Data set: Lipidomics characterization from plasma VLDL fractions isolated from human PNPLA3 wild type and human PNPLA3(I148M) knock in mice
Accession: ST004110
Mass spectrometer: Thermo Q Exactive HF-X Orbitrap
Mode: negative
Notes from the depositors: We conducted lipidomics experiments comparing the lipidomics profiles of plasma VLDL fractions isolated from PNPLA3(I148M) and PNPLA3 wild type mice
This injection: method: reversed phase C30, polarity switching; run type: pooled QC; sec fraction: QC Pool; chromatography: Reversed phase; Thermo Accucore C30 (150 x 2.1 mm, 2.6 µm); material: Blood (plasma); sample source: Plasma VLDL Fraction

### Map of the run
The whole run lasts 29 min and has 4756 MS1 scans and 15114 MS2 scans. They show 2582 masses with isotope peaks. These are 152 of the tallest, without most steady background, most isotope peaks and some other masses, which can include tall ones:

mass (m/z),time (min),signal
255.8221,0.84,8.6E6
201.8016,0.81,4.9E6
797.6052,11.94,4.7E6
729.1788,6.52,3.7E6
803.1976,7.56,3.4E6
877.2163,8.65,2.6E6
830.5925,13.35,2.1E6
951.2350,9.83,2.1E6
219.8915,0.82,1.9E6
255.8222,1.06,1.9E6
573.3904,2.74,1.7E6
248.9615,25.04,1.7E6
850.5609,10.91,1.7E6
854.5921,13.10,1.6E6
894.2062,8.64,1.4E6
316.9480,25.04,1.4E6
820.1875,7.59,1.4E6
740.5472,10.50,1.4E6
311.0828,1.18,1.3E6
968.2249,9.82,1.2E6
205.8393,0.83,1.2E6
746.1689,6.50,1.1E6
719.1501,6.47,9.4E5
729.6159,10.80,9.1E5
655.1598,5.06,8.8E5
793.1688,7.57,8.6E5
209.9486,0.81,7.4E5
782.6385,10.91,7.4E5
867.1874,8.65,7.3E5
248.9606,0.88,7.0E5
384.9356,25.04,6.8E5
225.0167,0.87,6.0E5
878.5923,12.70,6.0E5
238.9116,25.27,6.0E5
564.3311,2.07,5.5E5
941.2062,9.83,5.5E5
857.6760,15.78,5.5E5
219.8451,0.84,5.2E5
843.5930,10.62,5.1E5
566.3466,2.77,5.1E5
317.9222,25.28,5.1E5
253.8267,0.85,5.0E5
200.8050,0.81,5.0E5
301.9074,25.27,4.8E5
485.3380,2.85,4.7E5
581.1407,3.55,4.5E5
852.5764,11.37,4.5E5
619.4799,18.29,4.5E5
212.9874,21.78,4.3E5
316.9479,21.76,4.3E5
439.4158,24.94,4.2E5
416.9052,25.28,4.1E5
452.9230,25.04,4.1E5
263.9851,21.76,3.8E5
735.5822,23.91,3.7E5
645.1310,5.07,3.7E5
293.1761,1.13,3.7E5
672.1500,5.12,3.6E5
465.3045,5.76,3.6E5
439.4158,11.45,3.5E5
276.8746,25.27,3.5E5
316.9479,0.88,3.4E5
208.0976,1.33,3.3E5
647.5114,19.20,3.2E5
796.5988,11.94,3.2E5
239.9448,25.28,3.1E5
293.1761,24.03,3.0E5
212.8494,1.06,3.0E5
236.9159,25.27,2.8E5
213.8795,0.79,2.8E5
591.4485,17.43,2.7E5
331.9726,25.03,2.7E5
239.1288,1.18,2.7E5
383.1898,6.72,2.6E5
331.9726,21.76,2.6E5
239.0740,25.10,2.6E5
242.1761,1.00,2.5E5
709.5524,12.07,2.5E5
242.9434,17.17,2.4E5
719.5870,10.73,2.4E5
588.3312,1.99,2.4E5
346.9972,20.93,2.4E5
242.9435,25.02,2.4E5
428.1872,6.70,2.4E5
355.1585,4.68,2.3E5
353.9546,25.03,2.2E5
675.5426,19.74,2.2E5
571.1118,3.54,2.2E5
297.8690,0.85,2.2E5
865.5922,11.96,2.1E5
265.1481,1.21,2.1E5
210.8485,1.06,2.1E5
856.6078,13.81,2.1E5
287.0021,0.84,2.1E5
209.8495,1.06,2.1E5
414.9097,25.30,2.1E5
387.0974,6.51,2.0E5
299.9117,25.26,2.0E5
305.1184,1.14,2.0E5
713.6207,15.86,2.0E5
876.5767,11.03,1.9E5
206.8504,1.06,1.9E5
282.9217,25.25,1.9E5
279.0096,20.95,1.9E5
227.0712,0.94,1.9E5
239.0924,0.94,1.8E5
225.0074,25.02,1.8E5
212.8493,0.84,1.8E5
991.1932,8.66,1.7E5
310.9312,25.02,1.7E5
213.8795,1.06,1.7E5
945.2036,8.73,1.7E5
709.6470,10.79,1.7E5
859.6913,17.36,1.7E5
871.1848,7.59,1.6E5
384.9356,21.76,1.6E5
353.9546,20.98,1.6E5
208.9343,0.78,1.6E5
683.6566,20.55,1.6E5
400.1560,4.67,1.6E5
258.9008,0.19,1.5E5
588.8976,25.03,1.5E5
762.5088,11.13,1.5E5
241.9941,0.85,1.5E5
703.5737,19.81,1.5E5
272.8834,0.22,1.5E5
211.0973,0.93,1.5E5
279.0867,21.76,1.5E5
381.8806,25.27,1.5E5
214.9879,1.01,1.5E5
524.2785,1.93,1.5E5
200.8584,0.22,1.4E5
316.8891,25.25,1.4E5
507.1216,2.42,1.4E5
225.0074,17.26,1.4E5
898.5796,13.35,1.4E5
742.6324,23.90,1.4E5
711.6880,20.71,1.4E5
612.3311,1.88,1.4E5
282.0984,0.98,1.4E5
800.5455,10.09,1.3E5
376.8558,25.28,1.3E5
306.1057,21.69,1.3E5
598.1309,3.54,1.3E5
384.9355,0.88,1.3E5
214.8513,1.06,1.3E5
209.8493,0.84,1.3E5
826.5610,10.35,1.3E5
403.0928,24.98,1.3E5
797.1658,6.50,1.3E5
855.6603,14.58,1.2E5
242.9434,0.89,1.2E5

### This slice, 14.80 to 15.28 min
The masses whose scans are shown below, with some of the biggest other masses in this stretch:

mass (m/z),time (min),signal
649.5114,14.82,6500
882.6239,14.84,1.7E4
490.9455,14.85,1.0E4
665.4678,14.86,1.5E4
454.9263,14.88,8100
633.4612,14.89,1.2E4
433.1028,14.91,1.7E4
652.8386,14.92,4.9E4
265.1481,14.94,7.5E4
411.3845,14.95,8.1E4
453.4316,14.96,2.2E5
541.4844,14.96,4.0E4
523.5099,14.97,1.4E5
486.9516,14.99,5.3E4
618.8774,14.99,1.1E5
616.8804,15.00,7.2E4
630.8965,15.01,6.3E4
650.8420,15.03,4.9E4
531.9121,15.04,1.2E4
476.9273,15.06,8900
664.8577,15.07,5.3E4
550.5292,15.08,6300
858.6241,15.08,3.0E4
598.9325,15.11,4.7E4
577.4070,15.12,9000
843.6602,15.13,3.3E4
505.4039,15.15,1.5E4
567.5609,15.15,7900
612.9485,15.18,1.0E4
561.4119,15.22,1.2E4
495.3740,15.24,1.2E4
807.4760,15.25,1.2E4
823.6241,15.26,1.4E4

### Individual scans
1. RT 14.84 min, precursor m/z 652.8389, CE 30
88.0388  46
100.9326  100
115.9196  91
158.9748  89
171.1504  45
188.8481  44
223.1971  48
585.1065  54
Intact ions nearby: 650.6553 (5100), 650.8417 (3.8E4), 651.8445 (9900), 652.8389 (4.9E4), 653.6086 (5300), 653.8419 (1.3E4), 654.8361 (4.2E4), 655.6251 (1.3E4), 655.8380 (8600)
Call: Reads as inorganic or metal-containing ion. A better scan would help confirm this. (p = 0.78)

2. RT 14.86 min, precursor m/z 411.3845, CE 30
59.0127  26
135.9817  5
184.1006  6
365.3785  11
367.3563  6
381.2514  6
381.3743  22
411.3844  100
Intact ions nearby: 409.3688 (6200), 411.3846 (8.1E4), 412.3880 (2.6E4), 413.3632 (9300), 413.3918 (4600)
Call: Composition C26H51O3-; not identified further.

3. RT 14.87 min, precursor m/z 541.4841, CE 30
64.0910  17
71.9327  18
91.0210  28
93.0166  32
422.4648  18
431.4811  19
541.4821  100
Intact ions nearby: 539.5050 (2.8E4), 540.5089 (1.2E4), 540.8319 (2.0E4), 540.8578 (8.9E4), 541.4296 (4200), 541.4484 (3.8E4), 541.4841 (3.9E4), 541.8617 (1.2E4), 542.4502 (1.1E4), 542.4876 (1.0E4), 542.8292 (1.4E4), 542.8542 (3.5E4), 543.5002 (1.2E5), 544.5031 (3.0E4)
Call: Composition C33H65O5-; not identified further. Another ion of the same compound would help confirm this. The spectrum may be mixed.

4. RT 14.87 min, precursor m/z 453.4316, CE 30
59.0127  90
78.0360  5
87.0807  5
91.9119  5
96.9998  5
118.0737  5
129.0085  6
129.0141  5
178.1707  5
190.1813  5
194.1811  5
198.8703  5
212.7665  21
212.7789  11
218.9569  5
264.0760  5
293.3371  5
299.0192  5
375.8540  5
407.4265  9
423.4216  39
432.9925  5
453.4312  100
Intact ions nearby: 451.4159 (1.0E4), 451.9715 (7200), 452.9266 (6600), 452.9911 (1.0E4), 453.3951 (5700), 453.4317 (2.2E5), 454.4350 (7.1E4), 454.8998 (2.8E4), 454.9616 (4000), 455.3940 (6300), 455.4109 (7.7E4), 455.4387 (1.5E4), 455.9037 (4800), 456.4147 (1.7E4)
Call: Tentative composition C29H57O3-.

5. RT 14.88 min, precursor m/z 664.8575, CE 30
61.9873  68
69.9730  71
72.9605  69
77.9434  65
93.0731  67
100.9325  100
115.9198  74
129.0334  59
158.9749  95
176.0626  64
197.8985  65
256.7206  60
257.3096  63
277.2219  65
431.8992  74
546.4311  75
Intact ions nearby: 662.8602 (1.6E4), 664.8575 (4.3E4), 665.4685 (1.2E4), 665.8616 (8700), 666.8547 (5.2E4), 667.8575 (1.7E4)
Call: Reads as inorganic or metal-containing ion. (p = 0.65)

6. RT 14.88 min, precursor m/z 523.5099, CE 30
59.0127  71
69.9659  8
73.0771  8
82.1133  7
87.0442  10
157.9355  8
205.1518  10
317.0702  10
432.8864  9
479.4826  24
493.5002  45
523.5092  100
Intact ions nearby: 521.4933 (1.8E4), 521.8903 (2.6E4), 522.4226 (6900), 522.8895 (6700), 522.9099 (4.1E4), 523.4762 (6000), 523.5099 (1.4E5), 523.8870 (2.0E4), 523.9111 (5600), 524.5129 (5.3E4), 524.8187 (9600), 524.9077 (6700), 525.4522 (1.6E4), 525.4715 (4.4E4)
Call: Composition C34H67O3-; not identified further.

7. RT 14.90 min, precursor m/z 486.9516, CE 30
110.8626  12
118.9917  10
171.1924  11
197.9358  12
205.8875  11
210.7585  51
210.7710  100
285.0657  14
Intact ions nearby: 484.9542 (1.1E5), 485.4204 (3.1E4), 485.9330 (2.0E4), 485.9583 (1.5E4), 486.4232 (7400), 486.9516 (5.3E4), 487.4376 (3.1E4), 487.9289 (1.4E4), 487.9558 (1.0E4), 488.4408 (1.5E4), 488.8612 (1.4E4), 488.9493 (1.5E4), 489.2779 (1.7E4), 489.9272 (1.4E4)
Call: Reads as inorganic or metal-containing ion. (p = 0.65)

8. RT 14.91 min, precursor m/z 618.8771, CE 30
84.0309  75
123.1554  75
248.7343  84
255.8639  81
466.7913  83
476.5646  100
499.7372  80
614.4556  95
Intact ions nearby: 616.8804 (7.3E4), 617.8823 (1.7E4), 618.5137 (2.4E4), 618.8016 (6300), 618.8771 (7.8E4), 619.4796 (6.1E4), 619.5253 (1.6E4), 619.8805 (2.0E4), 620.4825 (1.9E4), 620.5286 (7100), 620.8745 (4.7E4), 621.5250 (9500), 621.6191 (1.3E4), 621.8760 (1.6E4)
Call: Reads as inorganic or metal-containing ion. (p = 0.65)

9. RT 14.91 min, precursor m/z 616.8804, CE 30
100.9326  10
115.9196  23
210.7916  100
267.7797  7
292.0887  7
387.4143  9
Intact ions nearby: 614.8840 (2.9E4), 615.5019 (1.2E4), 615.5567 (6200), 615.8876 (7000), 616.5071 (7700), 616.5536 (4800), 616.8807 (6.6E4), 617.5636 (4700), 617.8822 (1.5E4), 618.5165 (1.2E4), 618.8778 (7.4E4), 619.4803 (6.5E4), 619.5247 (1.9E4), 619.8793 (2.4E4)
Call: Reads as inorganic or metal-containing ion. (p = 0.65)

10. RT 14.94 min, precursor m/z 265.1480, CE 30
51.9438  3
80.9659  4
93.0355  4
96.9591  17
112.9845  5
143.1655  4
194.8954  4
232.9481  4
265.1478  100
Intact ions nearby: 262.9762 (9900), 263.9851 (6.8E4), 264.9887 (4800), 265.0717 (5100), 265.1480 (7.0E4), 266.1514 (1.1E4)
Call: Tentative composition C12H25O4S-. A better scan would help confirm this.

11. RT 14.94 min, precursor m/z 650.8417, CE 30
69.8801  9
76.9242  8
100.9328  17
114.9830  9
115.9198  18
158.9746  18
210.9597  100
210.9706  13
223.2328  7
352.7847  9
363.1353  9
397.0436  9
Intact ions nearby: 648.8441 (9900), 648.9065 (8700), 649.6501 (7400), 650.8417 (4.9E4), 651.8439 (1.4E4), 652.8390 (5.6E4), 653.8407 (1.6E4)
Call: Reads as inorganic or metal-containing ion. (p = 0.65)

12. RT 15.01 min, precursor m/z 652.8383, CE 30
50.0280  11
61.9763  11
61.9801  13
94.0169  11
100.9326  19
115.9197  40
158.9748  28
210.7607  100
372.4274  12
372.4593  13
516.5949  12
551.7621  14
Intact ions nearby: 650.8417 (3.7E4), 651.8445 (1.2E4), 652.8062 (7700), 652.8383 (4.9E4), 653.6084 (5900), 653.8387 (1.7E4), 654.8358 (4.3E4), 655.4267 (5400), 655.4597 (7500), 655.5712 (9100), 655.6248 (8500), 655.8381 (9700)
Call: Reads as inorganic or metal-containing ion. (p = 0.80)

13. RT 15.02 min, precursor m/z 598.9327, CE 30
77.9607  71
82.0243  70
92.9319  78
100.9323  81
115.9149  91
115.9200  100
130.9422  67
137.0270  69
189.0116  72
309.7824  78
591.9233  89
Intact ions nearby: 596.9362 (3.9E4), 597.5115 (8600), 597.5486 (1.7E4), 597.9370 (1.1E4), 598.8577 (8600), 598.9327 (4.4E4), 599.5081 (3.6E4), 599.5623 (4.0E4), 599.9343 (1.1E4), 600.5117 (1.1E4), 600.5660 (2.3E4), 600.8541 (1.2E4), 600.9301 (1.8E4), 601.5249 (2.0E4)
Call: Reads as inorganic or metal-containing ion. (p = 0.65)

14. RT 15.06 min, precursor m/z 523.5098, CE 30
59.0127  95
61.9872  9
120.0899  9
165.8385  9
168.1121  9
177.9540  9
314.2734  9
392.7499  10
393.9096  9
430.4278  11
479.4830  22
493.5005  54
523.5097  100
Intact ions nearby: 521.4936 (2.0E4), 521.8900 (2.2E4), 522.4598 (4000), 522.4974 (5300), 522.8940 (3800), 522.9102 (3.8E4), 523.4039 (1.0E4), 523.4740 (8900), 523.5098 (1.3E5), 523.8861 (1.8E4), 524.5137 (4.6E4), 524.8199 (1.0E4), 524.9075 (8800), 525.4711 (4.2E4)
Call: Composition C34H67O3-; not identified further. (p = 0.97).
Peak assignments:
- 523.5097 precursor
- 479.4830 C32H63O2-
- 59.0127 C2H3O2-

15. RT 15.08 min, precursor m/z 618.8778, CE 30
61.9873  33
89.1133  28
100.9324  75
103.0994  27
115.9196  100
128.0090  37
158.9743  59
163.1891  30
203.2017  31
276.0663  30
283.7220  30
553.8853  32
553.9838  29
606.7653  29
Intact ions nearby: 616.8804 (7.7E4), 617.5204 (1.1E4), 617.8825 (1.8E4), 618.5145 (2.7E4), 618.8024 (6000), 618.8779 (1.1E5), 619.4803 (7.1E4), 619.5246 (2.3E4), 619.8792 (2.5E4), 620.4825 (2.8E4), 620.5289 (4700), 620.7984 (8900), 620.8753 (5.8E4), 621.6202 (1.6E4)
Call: Reads as inorganic or metal-containing ion. (p = 0.65)

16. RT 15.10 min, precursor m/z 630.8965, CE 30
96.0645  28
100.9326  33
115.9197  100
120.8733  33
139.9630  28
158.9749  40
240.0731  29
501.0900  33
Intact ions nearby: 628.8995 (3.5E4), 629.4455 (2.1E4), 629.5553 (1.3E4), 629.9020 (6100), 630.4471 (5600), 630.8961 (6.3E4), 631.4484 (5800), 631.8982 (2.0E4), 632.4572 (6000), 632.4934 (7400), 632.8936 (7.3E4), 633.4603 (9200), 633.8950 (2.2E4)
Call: Reads as inorganic or metal-containing ion. (p = 0.65)

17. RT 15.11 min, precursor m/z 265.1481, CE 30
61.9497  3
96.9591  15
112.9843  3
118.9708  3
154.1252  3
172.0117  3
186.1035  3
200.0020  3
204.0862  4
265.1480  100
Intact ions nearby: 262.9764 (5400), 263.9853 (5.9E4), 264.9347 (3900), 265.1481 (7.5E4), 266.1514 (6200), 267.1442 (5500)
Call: Likely formula C12H26O4S ([M-H]-, ion C12H25O4S-).

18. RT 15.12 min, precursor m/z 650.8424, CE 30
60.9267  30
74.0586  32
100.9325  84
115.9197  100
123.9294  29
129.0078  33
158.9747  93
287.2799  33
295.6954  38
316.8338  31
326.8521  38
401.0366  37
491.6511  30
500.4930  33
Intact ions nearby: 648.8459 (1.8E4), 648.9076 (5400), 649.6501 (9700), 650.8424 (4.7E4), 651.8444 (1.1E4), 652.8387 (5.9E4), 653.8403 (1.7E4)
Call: Reads as inorganic or metal-containing ion. (p = 0.65)

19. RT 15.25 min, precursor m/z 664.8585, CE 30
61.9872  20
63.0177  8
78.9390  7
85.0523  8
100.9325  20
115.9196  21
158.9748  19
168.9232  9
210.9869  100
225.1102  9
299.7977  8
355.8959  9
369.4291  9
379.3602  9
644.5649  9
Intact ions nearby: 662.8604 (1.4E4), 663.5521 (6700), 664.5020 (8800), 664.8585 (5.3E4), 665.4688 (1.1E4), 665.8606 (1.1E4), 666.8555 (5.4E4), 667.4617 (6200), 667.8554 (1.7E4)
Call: Reads as inorganic or metal-containing ion. (p = 0.65)

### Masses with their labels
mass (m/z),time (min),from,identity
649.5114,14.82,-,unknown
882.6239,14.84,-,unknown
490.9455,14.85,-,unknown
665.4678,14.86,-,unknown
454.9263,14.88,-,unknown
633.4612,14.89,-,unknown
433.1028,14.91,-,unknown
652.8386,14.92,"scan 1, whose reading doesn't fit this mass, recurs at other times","unknown (perhaps background, or a peak's tail)"
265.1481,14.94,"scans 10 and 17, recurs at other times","probably C12H26O4S [M-H]- (perhaps background, or a peak's tail)"
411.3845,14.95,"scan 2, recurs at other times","probably C26H51O3- (perhaps background, or a peak's tail)"
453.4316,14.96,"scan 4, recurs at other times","tentatively C29H57O3- (perhaps background, or a peak's tail)"
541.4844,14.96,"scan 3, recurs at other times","probably C33H65O5- (the spectrum may be mixed) (perhaps background, or a peak's tail)"
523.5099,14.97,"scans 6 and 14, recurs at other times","probably C34H67O3- (perhaps background, or a peak's tail)"
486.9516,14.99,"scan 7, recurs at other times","probably an inorganic or metal-containing ion (perhaps background, or a peak's tail)"
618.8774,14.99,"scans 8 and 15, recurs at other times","probably an inorganic or metal-containing ion (perhaps background, or a peak's tail)"
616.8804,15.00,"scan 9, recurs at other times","probably an inorganic or metal-containing ion (perhaps background, or a peak's tail)"
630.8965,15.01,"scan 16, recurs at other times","probably an inorganic or metal-containing ion (perhaps background, or a peak's tail)"
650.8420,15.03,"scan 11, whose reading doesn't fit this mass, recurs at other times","unknown (perhaps background, or a peak's tail)"
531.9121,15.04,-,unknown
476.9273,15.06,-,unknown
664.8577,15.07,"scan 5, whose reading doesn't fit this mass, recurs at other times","unknown (perhaps background, or a peak's tail)"
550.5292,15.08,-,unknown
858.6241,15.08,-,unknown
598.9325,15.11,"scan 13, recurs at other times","probably an inorganic or metal-containing ion (perhaps background, or a peak's tail)"
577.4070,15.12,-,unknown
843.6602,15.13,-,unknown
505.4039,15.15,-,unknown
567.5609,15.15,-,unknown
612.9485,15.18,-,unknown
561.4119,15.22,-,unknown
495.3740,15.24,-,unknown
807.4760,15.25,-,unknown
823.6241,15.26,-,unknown